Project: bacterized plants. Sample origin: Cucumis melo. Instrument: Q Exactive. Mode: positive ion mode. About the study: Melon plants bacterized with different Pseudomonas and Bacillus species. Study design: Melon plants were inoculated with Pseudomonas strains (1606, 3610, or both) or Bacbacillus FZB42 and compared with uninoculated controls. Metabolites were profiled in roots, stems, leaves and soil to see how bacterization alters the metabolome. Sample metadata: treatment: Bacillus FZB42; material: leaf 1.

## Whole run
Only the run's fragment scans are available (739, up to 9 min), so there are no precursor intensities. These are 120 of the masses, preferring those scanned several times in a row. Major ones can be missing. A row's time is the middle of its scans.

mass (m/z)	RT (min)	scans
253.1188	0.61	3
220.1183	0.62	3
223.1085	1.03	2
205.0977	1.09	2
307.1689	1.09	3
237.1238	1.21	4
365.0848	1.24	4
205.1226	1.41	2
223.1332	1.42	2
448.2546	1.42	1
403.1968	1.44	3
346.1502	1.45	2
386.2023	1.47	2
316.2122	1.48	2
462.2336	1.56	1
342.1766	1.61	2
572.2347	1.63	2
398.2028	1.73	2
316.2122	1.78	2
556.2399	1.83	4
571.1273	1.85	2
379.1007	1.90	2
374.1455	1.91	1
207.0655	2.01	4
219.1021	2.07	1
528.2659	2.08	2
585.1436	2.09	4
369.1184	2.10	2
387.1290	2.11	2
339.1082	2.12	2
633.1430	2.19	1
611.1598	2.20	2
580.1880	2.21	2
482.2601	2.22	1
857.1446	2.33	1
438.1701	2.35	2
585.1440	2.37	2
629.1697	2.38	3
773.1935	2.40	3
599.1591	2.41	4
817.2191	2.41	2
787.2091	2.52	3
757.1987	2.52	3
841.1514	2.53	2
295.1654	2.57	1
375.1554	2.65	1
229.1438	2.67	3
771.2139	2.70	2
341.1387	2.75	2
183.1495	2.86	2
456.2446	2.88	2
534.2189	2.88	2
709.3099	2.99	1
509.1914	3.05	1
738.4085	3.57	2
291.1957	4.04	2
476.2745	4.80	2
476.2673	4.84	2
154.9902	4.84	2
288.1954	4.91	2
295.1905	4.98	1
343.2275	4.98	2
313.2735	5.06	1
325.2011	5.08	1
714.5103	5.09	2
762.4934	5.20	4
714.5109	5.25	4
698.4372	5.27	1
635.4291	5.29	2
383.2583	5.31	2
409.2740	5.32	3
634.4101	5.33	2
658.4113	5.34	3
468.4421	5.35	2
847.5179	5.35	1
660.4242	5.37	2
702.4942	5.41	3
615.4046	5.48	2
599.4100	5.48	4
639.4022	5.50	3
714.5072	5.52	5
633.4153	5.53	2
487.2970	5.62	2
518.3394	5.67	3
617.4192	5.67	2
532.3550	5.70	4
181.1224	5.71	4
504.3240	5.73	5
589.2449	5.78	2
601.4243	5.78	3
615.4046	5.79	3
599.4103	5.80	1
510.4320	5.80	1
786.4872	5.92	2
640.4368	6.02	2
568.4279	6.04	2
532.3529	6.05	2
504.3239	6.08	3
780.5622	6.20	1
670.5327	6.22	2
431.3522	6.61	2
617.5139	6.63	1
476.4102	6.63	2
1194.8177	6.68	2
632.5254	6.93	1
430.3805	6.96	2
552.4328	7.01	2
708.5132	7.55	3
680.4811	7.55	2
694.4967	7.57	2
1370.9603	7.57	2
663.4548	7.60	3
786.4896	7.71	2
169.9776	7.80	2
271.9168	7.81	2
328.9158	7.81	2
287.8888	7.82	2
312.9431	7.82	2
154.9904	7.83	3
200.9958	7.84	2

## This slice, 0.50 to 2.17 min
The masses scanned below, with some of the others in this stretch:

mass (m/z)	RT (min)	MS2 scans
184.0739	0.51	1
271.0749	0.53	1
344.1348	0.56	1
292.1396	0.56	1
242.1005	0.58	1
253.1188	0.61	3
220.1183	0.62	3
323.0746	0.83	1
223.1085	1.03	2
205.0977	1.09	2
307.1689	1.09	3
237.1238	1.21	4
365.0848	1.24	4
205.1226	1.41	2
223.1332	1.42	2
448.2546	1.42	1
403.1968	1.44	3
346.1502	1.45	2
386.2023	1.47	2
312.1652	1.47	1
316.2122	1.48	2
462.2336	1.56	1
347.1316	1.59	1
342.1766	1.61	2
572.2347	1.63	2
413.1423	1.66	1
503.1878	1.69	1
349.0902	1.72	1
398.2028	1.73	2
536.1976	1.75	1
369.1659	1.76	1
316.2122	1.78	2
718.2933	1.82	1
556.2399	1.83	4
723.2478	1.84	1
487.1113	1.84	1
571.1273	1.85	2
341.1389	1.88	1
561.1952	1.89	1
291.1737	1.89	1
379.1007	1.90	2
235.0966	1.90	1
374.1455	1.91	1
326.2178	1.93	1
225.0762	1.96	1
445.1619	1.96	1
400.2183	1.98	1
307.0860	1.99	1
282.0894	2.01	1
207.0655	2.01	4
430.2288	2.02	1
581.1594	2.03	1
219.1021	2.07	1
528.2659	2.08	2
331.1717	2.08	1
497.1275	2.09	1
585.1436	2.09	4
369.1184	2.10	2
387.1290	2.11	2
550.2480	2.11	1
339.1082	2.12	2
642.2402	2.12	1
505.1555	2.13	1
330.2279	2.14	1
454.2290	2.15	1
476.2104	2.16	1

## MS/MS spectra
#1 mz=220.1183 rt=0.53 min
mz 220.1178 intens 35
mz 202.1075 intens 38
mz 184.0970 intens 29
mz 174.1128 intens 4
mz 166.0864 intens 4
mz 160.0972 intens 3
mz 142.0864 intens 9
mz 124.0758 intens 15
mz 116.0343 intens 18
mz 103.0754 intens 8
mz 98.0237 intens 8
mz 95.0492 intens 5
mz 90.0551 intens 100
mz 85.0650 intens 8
Neutral formula C9H17NO5 ([M+H]+); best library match pantothenic acid, SMILES CC(C)(CO)C(O)C(=O)NCCC(=O)O.
Annotated peaks:
220.1178 C9H18NO5+ precursor
202.1075 C9H16NO4+ (H2O lost)
184.0970 C9H14NO3+ (2 H2O lost)
174.1128 C8H16NO3+ (CH2O2 lost)
166.0864 C9H12NO2+ (3 H2O lost)
160.0972 C7H14NO3+ (*CNC(=O)C(O)C(C)(C)CO)
142.0864 C7H12NO2+ (C2H6O3 lost)
124.0758 C7H10NO+
116.0343 C4H6NO3+ (*C(=O)NCCC(=O)O)
103.0754 C5H11O2+ (*C(O)C(C)(C)CO)
98.0237 C4H4NO2+
95.0492 C6H7O+
90.0551 C3H8NO2+
85.0650 C5H9O+

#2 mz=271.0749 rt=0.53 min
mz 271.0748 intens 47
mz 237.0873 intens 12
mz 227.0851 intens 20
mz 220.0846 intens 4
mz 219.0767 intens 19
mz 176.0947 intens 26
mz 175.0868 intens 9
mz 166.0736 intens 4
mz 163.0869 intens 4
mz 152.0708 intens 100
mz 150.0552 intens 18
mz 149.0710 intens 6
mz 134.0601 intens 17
[M+H]+ of C11H14N2O4S; best candidate, uncertain: Cc1ncc(CO)c(C2NC(C(=O)O)CS2)c1O. Class: Carboxylic acids and derivatives.
Annotated peaks:
271.0748 C11H15N2O4S+ precursor
237.0873 C11H13N2O4+ (H2S lost)
227.0851 C10H15N2O2S+ (CO2 lost)
219.0767 C11H11N2O3+
176.0947 C10H12N2O+•
175.0868 C10H11N2O+ (CH4O3S lost)
163.0869 C9H11N2O+
152.0708 C8H10NO2+
150.0552 C8H8NO2+
149.0710 C8H9N2O+
134.0601 C8H8NO+
Chance of each structure for C11H14N2O4S [M+H]+:
Cc1ncc(CO)c(C2NC(C(=O)O)CS2)c1O (56%)
Cc1ncc(CO)c(C=NC(CS)C(=O)O)c1O (in silico) (7%)
not listed (37%)

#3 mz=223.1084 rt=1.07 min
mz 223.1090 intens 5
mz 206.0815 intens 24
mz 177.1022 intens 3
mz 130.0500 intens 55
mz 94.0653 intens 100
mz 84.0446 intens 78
[M+H]+ of C11H14N2O3; best candidate, uncertain: H-glu(anilide)-oh, NC(CCC(=O)Nc1ccccc1)C(=O)O.
Annotated peaks:
223.1090 C11H15N2O3+ precursor
206.0815 C11H12NO3+ (NH3 lost)
130.0500 C5H8NO3+ (C6H7N lost)
94.0653 C6H8N+
84.0446 C4H6NO+
Chance of each structure for C11H14N2O3 [M+H]+:
H-glu(anilide)-oh, NC(CCC(=O)Nc1ccccc1)C(=O)O (68%)
not listed (32%)

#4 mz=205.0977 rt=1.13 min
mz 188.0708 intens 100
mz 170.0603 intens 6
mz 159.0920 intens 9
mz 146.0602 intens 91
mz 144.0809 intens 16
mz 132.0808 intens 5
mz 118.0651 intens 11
C11H12N2O2, seen as [M+H]+. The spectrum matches Tryptophan, [nH]1cc(CC(N)C(=O)O)c2ccccc12 (MSI level 2). Alternative with the same formula: O=C(O)CNCc1c[nH]c2ccccc12.
Annotated peaks:
188.0708 C11H10NO2+ (NH3 lost)
170.0603 C11H8NO+ (H2O + NH3 lost)
159.0920 C10H11N2+ (CH2O2 lost)
146.0602 C9H8NO+ (C2H5NO lost)
144.0809 C10H10N+ (CH3NO2 lost)
132.0808 C9H10N+ (C2H3NO2 lost)
118.0651 C8H8N+ (C3H5NO2 lost)

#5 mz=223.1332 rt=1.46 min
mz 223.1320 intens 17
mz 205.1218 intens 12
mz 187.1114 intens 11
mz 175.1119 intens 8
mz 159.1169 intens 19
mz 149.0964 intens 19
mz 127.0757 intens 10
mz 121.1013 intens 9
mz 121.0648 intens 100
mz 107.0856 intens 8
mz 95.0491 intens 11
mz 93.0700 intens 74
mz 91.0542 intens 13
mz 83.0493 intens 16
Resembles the [M+H-H2O]+ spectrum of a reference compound (CC(=O)CCCCC(=O)CCCCC(=O)O, m/z 211.1329); the precursor differs by +C. Ion formula C13H19O3+. The link is tentative.
Annotated peaks:
223.1320 C13H19O3+ precursor
205.1218 C13H17O2+ (H2O lost)
187.1114 C13H15O+ (2 H2O lost)
175.1119 C12H15O+ (CH4O2 lost)
159.1169 C12H15+ (CH2O2 + H2O lost)
127.0757 C7H11O2+ (C6H8O lost)
121.1013 C9H13+
121.0648 C8H9O+
107.0856 C8H11+
95.0491 C6H7O+
93.0700 C7H9+
91.0542 C7H7+
83.0493 C5H7O+

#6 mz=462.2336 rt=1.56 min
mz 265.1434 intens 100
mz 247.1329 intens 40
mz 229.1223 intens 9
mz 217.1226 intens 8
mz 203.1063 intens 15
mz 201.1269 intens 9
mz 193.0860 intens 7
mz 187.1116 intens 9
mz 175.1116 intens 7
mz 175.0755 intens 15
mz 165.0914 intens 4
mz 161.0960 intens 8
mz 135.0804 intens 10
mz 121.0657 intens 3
C21H36NO10+; most likely C21H32O10 as [M+NH4]+. No structure assigned.
Annotated peaks:
265.1434 C15H21O4+
247.1329 C15H19O3+
229.1223 C15H17O2+
217.1226 C14H17O2+
203.1063 C13H15O2+
201.1269 C14H17O+
193.0860 C11H13O3+
187.1116 C13H15O+
175.1116 C12H15O+
175.0755 C11H11O2+
161.0960 C11H13O+
135.0804 C9H11O+
Chance of each structure for C21H32O10 [M+NH4]+:
dihydrophaseic acid 4-O-glucoside, CC(C=CC1(O)C2(C)COC1(C)CC(OC1OC(CO)C(O)C(O)C1O)C2)=CC(=O)O (27%)
CC1C2(OC3OC(CO)C(O)C(O)C3O)CC34CC(=O)OC3(CC(O)C4C)C1(C)CO2 (5%)
not listed (68%)

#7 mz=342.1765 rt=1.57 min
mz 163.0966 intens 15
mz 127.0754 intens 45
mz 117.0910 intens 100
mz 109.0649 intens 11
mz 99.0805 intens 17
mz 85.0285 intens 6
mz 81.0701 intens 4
C13H28NO9+; most likely C13H24O9 as [M+NH4]+. No structure assigned. Class: Fatty Acyls.
Annotated peaks:
163.0966 C7H15O4+
127.0754 C7H11O2+
117.0910 C6H13O2+
109.0649 C7H9O+
99.0805 C6H11O+
85.0285 C4H5O2+

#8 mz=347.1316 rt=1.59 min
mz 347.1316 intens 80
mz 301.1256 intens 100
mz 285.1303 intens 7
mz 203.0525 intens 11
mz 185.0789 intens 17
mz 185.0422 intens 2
Comes out with scan 7, and the two masses fit one molecule, C13H24O9, as [M+NH4]+ there and [M+Na]+ here. That would make the ion C13H24NaO9+.
Annotated peaks:
347.1316 C13H24NaO9+ precursor
301.1256 C12H22NaO7+ (CH2O2 lost)
285.1303 C12H22NaO6+ (CH2O3 lost)
203.0525 C6H12NaO6+
185.0789 C7H14NaO4+
Chance of each structure for C13H24O9 [M+Na]+:
O=C(O)C(O)CCCCCOC1OC(CO)C(O)C(O)C1O (in silico) (11%)
not listed (89%)

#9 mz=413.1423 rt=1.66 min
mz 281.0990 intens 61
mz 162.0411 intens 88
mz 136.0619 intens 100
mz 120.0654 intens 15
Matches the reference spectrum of N6-Threonylcarbamoyladenosine. Formula C15H20N6O8, ion [M+H]+, structure CC(O)C(NC(=O)Nc1ncnc2c1ncn2C1OC(CO)C(O)C1O)C(=O)O.
Annotated peaks:
281.0990 C10H13N6O4+ (*n1cnc2c(NC(=O)NC(C(=O)O)C(C)O)ncnc21)
162.0411 C6H4N5O+
136.0619 C5H6N5+ protonated adenine
120.0654 C4H10NO3+ (*NC(C(=O)O)C(C)O)

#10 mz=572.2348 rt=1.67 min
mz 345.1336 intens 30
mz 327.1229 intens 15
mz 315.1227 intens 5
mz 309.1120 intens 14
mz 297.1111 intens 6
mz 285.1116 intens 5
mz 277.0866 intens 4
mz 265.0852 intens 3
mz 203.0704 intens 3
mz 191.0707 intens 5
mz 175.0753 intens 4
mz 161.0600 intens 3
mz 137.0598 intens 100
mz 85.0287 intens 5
C26H38NO13+; most likely C26H34O13 as [M+NH4]+. No structure assigned.
Annotated peaks:
345.1336 C19H21O6+
315.1227 C18H19O5+
309.1120 C19H17O4+
285.1116 C17H17O4+
191.0707 C11H11O3+
137.0598 C8H9O2+
85.0287 C4H5O2+
Chance of each structure for C26H34O13 [M+NH4]+:
COc1cc(C2OCC(O)(Cc3ccc(OC4OC(CO)C(O)C(O)C4O)c(OC)c3)C2(O)CO)ccc1O (6%)
COc1cc(CC2(O)COC(c3ccc(OC4OC(CO)C(O)C(O)C4O)c(OC)c3)C2(O)CO)ccc1O (4%)
not listed (90%)

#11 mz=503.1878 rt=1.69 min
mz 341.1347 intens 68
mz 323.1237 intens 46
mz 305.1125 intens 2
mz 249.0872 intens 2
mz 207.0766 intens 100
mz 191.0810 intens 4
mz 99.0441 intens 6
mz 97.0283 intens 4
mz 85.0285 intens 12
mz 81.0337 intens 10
C21H31N2O12+; most likely C21H30N2O12 as [M+H]+. No structure assigned.
Annotated peaks:
341.1347 C15H21N2O7+
323.1237 C15H19N2O6+
207.0766 C10H11N2O3+
191.0810 C10H11N2O2+
99.0441 C5H7O2+
97.0283 C5H5O2+
85.0285 C4H5O2+
81.0337 C5H5O+

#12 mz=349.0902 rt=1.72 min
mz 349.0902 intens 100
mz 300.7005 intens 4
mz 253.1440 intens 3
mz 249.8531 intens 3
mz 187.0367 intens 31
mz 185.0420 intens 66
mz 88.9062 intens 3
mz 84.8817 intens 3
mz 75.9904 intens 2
C15H18NaO8+; most likely C15H18O8 as [M+Na]+. No structure assigned.
Annotated peaks:
349.0902 C15H18NaO8+ precursor
187.0367 C9H8NaO3+
185.0420 C6H10NaO5+
Chance of each structure for C15H18O8 [M+Na]+:
O=C(O)C=Cc1ccccc1OC1OC(CO)C(O)C(O)C1O (30%)
O=C(C=C(O)c1ccccc1)OC1OC(CO)C(O)C(O)C1O (3%)
not listed (67%)

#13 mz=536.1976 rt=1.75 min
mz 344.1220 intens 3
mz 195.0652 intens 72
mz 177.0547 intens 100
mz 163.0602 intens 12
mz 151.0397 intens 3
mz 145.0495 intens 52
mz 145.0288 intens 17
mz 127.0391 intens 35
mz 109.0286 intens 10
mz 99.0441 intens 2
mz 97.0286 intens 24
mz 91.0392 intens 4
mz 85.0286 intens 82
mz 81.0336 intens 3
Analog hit: Glucopyranoside, 2-hydroxy-4-(2-propen-1-yl)phenyl 6-O-beta-D-glucopyranosyl- | CC=Cc1ccc(OC2OC(COC3OC(CO)C(O)C(O)C3O)C(O)C(O)C2O)c(O)c1 | [M+NH4]+ | delta +43.9898 | +CO2. Ion C22H34NO14+, neutral C22H30O14. The link is tentative.
Annotated peaks:
195.0652 C10H11O4+
177.0547 C10H9O3+
163.0602 C6H11O5+
145.0495 C6H9O4+
127.0391 C6H7O3+
109.0286 C6H5O2+
99.0441 C5H7O2+
97.0286 C5H5O2+
91.0392 C3H7O3+
85.0286 C4H5O2+
81.0336 C5H5O+

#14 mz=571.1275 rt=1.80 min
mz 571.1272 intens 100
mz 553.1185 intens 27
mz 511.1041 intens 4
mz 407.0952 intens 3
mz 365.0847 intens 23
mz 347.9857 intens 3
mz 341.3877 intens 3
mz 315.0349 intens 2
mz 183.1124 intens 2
The ion is best explained as C27H17F2N8O5+.
Annotated peaks:
571.1272 C27H17F2N8O5+ precursor
553.1185 C27H15F2N8O4+ (H2O lost)
511.1041 C25H14FN7O5+•

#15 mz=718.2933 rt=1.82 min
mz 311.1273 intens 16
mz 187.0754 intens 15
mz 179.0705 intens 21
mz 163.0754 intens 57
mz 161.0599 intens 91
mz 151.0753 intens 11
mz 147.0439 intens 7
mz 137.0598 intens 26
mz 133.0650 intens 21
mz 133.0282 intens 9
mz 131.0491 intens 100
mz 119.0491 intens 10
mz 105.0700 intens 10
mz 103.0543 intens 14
C32H48NO17+; most likely C32H44O17 as [M+NH4]+. No structure assigned.
Annotated peaks:
311.1273 C19H19O4+
187.0754 C12H11O2+
179.0705 C10H11O3+
163.0754 C10H11O2+
161.0599 C10H9O2+
151.0753 C9H11O2+
147.0439 C9H7O2+
137.0598 C8H9O2+
133.0650 C9H9O+
133.0282 C8H5O2+
131.0491 C9H7O+
119.0491 C8H7O+
105.0700 C8H9+
103.0543 C8H7+
Chance of each structure for C32H44O17 [M+NH4]+:
COc1cc(C=CCOC2OC(CO)C(O)C(O)C2O)ccc1OC(CO)C(O)c1ccc(OC2OC(CO)C(O)C(O)C2O)c(OC)c1 (14%)
COc1cc(C=CCO)ccc1OC(CO)C(OC1OC(CO)C(O)C(O)C1O)c1ccc(OC2OC(CO)C(O)C(O)C2O)c(OC)c1 (in silico) (3%)
not listed (83%)

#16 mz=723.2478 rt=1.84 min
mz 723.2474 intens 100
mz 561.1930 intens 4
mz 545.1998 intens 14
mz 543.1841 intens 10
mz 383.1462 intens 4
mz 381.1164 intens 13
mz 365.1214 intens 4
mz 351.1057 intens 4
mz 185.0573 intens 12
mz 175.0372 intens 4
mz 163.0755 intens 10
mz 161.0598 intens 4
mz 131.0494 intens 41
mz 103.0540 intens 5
Elutes with scan 15, and together they fit one molecule, C32H44O17, as [M+NH4]+ there and [M+Na]+ here. So this ion is probably C32H44NaO17+.
Annotated peaks:
723.2474 C32H44NaO17+ precursor
561.1930 C26H34NaO12+
545.1998 C26H34NaO11+
543.1841 C26H32NaO11+
383.1462 C20H24NaO6+
381.1164 C16H22NaO9+
365.1214 C16H22NaO8+
351.1057 C15H20NaO8+
185.0573 C10H10NaO2+
175.0372 C8H8NaO3+
163.0755 C10H11O2+
161.0598 C10H9O2+
131.0494 C9H7O+
103.0540 C8H7+

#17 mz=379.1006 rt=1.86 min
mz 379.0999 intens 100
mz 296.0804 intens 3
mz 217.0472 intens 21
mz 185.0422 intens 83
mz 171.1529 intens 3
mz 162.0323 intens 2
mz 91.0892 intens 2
C16H20NaO9+; most likely C16H20O9 as [M+Na]+. No structure assigned.
Annotated peaks:
379.0999 C16H20NaO9+ precursor
217.0472 C10H10NaO4+
185.0422 C6H10NaO5+

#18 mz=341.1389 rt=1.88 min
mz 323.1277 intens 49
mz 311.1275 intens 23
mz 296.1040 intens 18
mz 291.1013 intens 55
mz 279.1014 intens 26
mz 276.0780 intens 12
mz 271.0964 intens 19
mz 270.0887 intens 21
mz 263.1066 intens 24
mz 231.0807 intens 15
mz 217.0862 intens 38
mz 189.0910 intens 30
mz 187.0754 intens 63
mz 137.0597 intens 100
The ion is C20H21O5+.
Annotated peaks:
323.1277 C20H19O4+ (H2O lost)
311.1275 C19H19O4+ (CH2O lost)
296.1040 C18H16O4+•
291.1013 C19H15O3+
279.1014 C18H15O3+ (C2H6O2 lost)
276.0780 C18H12O3+•
271.0964 C16H15O4+ (C4H6O lost)
270.0887 C16H14O4+•
263.1066 C18H15O2+ (C2H6O3 lost)
231.0807 C17H11O+
217.0862 C13H13O3+
189.0910 C12H13O2+
187.0754 C12H11O2+
137.0597 C8H9O2+

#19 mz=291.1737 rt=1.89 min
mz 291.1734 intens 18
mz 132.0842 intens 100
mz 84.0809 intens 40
C13H27N2O3S+; most likely C13H26N2O3S as [M+H]+. No structure assigned.
Annotated peaks:
291.1734 C13H27N2O3S+ precursor
132.0842 C6H14NS+
84.0809 C5H10N+

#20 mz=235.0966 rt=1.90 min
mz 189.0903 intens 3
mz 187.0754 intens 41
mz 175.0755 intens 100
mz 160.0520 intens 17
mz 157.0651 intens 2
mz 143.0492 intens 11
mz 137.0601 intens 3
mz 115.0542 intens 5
The ion is C13H15O4+.
Annotated peaks:
187.0754 C12H11O2+ (CH4O2 lost)
175.0755 C11H11O2+ (C2H4O2 lost)
160.0520 C10H8O2+•
143.0492 C10H7O+ (C3H8O3 lost)
115.0542 C9H7+
Chance of each structure for C13H16O5 [M+H-H2O]+:
COc1cc(C2OCC3C(O)OCC23)ccc1O (in silico) (11%)
not listed (89%)

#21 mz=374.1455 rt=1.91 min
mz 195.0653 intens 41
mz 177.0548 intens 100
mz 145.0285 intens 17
Appears at about the same time as scan 17, and together they fit one molecule, C16H20O9, as [M+Na]+ there and [M+NH4]+ here. [M+NH4]+ of C16H20O9; a weak lead is COc1cc(C=CC(=O)O)ccc1OC1OC(CO)C(O)C(O)C1O or something close to it.
Annotated peaks:
195.0653 C10H11O4+
177.0548 C10H9O3+
145.0285 C9H5O2+

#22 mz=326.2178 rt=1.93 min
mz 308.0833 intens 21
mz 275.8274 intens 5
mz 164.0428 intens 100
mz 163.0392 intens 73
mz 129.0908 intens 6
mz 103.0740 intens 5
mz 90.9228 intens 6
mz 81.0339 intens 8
The ion is C14H32NO7+. A better scan would help confirm this. Some main peaks are unassigned, so the spectrum may be mixed.

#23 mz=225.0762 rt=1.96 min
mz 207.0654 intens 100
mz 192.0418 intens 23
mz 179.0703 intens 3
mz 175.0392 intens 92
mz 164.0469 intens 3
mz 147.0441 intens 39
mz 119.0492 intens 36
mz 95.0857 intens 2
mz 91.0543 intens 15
Level 2: Sinapic acid | C11H12O5 | [M+H]+ | COc1cc(C=CC(=O)O)cc(OC)c1O.
Annotated peaks:
207.0654 C11H11O4+ (H2O lost)
192.0418 C10H8O4+•
179.0703 C10H11O3+ (CH2O2 lost)
175.0392 C10H7O3+
147.0441 C9H7O2+ coumaroyl acylium
119.0492 C8H7O+
91.0543 C7H7+ benzyl/tropylium

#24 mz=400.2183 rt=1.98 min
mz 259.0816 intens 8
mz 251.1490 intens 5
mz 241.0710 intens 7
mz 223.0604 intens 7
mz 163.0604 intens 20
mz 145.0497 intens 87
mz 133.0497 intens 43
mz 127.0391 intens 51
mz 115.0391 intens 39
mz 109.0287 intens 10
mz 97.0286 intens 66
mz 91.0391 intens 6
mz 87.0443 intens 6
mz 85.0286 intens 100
C16H34NO10+; most likely C16H30O10 as [M+NH4]+. No structure assigned.
Annotated peaks:
251.1490 C11H23O6+
163.0604 C6H11O5+
145.0497 C6H9O4+
133.0497 C5H9O4+
127.0391 C6H7O3+
115.0391 C5H7O3+
109.0287 C6H5O2+
97.0286 C5H5O2+
91.0391 C3H7O3+
87.0443 C4H7O2+
85.0286 C4H5O2+
Chance of each structure for C16H30O10 [M+NH4]+:
CC(C)CCOC1OC(COC2OCC(O)C(O)C2O)C(O)C(O)C1O (13%)
CCCCCOC1OC(COC2OCC(O)C(O)C2O)C(O)C(O)C1O (in silico) (7%)
not listed (80%)

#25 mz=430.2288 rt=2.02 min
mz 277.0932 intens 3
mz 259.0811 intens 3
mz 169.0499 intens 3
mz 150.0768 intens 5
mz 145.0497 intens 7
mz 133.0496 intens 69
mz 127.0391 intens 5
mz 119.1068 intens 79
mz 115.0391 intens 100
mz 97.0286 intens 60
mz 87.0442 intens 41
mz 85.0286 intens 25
C17H36NO11+; most likely C17H32O11 as [M+NH4]+. No structure assigned.
Annotated peaks:
150.0768 C5H12NO4+
145.0497 C6H9O4+
133.0496 C5H9O4+
127.0391 C6H7O3+
119.1068 C6H15O2+
115.0391 C5H7O3+
97.0286 C5H5O2+
87.0442 C4H7O2+
85.0286 C4H5O2+

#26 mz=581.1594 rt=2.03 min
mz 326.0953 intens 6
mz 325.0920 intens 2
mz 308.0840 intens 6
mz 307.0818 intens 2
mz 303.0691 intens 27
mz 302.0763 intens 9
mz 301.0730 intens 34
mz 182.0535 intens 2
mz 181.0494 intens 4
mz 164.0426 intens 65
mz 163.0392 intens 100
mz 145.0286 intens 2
Unknown.

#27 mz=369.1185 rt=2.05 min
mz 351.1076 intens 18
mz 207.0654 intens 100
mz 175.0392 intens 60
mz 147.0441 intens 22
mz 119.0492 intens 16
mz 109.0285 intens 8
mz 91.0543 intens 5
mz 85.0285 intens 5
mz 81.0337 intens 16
The ion is C17H21O9+.
Annotated peaks:
351.1076 C17H19O8+ (H2O lost)
207.0654 C11H11O4+
175.0392 C10H7O3+
147.0441 C9H7O2+
119.0492 C8H7O+
109.0285 C6H5O2+
91.0543 C7H7+
85.0285 C4H5O2+
81.0337 C5H5O+

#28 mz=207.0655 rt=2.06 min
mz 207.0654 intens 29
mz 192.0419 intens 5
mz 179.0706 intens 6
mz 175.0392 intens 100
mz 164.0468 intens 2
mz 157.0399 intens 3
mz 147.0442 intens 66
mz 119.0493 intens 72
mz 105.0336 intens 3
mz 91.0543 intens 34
Elutes with scan 23, and together they fit one molecule, C11H12O5, as [M+H]+ there and [M+H-H2O]+ here. So this ion is probably C11H11O4+.
Annotated peaks:
207.0654 C11H11O4+ precursor
179.0706 C10H11O3+ (CO lost)
175.0392 C10H7O3+ (CH4O lost)
147.0442 C9H7O2+ (C2H4O2 lost)
119.0493 C8H7O+ (C3H4O3 lost)
91.0543 C7H7+

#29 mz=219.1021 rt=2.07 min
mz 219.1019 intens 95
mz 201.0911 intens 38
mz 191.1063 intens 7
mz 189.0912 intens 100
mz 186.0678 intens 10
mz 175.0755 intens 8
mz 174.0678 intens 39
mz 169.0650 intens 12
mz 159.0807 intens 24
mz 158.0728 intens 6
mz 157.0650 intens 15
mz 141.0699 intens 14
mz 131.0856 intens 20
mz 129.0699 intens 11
The ion is C13H15O3+.
Annotated peaks:
219.1019 C13H15O3+ precursor
201.0911 C13H13O2+ (H2O lost)
191.1063 C12H15O2+ (CO lost)
189.0912 C12H13O2+ (CH2O lost)
186.0678 C12H10O2+•
175.0755 C11H11O2+ (C2H4O lost)
174.0678 C11H10O2+•
169.0650 C12H9O+
159.0807 C11H11O+ (C2H4O2 lost)
157.0650 C11H9O+ (C2H6O2 lost)
141.0699 C11H9+ (C2H6O3 lost)
131.0856 C10H11+ (C3H4O3 lost)
129.0699 C10H9+ (C3H6O3 lost)

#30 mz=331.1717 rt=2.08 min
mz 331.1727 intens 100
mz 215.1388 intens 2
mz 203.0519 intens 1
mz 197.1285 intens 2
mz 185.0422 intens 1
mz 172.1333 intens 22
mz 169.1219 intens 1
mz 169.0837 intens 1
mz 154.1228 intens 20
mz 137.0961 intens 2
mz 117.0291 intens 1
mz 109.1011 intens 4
Ion formula probably C14H28NaO7+. Another ion of the same compound would help confirm this.

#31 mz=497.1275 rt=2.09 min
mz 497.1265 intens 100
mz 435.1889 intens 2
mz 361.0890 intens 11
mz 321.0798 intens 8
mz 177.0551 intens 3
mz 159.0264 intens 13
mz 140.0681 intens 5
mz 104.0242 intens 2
C20H26NaO13+; most likely C20H26O13 as [M+Na]+. No structure assigned. Class: Fatty Acyls.
Annotated peaks:
497.1265 C20H26NaO13+ precursor
361.0890 C16H18NaO8+
321.0798 C10H18NaO10+
177.0551 C10H9O3+
159.0264 C4H8NaO5+

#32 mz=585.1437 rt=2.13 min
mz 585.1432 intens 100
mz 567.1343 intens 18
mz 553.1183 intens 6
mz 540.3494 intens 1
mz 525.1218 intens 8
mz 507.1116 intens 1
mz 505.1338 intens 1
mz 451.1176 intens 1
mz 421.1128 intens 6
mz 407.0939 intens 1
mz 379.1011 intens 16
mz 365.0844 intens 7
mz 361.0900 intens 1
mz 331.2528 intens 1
C23H30NaO16+; most likely C23H30O16 as [M+Na]+. No structure assigned.
Annotated peaks:
585.1432 C23H30NaO16+ precursor
567.1343 C23H28NaO15+ (H2O lost)
553.1183 C22H26NaO15+ (CH4O lost)
525.1218 C21H26NaO14+ (C2H4O2 lost)
507.1116 C21H24NaO13+ (C2H6O3 lost)
505.1338 C22H26NaO12+ (CH4O4 lost)
421.1128 C20H21O10+
407.0939 C17H20NaO10+
379.1011 C16H20NaO9+
365.0844 C15H18NaO9+
361.0900 C16H18NaO8+

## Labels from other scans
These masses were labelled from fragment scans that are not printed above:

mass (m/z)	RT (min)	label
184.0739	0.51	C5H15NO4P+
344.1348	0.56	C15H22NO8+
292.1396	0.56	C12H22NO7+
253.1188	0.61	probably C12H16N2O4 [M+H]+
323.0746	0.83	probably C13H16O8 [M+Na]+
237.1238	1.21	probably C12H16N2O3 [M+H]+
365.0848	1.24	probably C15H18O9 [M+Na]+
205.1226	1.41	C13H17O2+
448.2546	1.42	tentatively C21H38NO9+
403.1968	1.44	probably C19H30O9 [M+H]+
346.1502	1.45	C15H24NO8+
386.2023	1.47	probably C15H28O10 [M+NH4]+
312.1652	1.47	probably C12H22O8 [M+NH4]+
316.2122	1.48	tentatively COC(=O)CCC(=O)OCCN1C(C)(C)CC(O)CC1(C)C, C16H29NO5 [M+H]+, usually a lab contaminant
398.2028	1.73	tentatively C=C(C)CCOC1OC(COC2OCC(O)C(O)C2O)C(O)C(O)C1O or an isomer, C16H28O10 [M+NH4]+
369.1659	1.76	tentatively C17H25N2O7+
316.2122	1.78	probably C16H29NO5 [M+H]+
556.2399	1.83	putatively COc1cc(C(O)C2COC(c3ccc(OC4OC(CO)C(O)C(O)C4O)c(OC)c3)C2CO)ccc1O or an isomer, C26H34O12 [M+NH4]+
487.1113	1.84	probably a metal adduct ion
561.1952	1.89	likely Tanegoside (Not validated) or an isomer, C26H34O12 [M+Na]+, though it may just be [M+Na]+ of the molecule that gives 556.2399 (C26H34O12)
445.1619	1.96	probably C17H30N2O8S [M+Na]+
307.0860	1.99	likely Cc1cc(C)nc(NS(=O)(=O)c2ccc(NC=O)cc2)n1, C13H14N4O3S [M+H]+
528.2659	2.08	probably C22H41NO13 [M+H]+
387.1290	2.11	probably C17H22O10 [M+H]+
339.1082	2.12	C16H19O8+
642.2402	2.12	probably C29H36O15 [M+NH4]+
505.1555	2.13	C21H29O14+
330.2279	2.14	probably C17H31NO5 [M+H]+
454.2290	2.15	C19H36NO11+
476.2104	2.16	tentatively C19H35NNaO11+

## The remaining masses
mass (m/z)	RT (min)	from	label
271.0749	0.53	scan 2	tentatively Cc1ncc(CO)c(C2NC(C(=O)O)CS2)c1O, C11H14N2O4S [M+H]+
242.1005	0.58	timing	probably [M+Na]+ of the molecule that gives 220.1183 (putatively pantothenic acid)
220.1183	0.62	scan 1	putatively pantothenic acid, C9H17NO5 [M+H]+
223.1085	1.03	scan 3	tentatively H-glu(anilide)-oh, C11H14N2O3 [M+H]+
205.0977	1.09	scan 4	putatively Tryptophan or an isomer, C11H12N2O2 [M+H]+
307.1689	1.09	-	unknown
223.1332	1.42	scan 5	C13H19O3+
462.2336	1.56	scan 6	probably C21H32O10 [M+NH4]+
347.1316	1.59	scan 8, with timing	probably [M+Na]+ of the molecule that gives 342.1766 (C13H24O9)
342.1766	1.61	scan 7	probably C13H24O9 [M+NH4]+
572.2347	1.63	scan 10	probably C26H34O13 [M+NH4]+
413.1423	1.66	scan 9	putatively N6-Threonylcarbamoyladenosine, C15H20N6O8 [M+H]+
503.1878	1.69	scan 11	probably C21H30N2O12 [M+H]+
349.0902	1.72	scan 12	probably C15H18O8 [M+Na]+
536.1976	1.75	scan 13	probably C22H30O14 [M+NH4]+
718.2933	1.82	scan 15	probably C32H44O17 [M+NH4]+
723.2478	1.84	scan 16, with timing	probably [M+Na]+ of the molecule that gives 718.2933 (C32H44O17)
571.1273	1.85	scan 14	C27H17F2N8O5+
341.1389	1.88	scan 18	C20H21O5+
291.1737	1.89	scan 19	probably C13H26N2O3S [M+H]+
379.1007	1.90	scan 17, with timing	probably [M+Na]+ of the molecule that gives 374.1455 (tentatively COc1cc(C=CC(=O)O)ccc1OC1OC(CO)C(O)C(O)C1O or an isomer)
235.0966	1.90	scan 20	C13H15O4+
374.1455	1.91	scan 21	tentatively COc1cc(C=CC(=O)O)ccc1OC1OC(CO)C(O)C(O)C1O or an isomer, C16H20O9 [M+NH4]+
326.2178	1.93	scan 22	probably C14H32NO7+ (the spectrum may be mixed)
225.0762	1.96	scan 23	putatively Sinapic acid, C11H12O5 [M+H]+
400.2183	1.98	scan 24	probably C16H30O10 [M+NH4]+
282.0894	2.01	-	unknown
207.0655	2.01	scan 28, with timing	probably [M+H-H2O]+ of the molecule that gives 225.0762 (putatively Sinapic acid)
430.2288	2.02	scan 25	probably C17H32O11 [M+NH4]+
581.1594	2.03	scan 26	unknown
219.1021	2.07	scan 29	C13H15O3+
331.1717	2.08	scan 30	tentatively C14H28NaO7+
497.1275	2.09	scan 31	probably C20H26O13 [M+Na]+
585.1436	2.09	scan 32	probably C23H30O16 [M+Na]+
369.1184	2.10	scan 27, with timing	probably [M+H-H2O]+ of the molecule that gives 387.1290 (C17H22O10)
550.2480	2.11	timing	probably [M+Na]+ of the molecule that gives 528.2659 (C22H41NO13)

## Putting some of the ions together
- At 0.62 min, 2 masses probably come from one molecule, putatively pantothenic acid (C9H17NO5): 220.1183 [M+H]+ and 242.1005 [M+Na]+.
- At 1.61 min, 2 masses probably come from one molecule, C13H24O9: 342.1766 [M+NH4]+ and 347.1316 [M+Na]+.
- At 1.82 min, 2 masses probably come from one molecule, C32H44O17: 718.2933 [M+NH4]+ and 723.2478 [M+Na]+.
- At 1.91 min, 2 masses probably come from one molecule, tentatively COc1cc(C=CC(=O)O)ccc1OC1OC(CO)C(O)C(O)C1O or an isomer (C16H20O9): 374.1455 [M+NH4]+ and 379.1007 [M+Na]+.
- At 1.96 min, 2 masses probably come from one molecule, putatively Sinapic acid (C11H12O5): 225.0762 [M+H]+ and 207.0655 [M+H-H2O]+.
- At 2.08 min, 2 masses probably come from one molecule, C22H41NO13: 528.2659 [M+H]+ and 550.2480 [M+Na]+.
- At 2.11 min, 2 masses probably come from one molecule, C17H22O10: 387.1290 [M+H]+ and 369.1184 [M+H-H2O]+.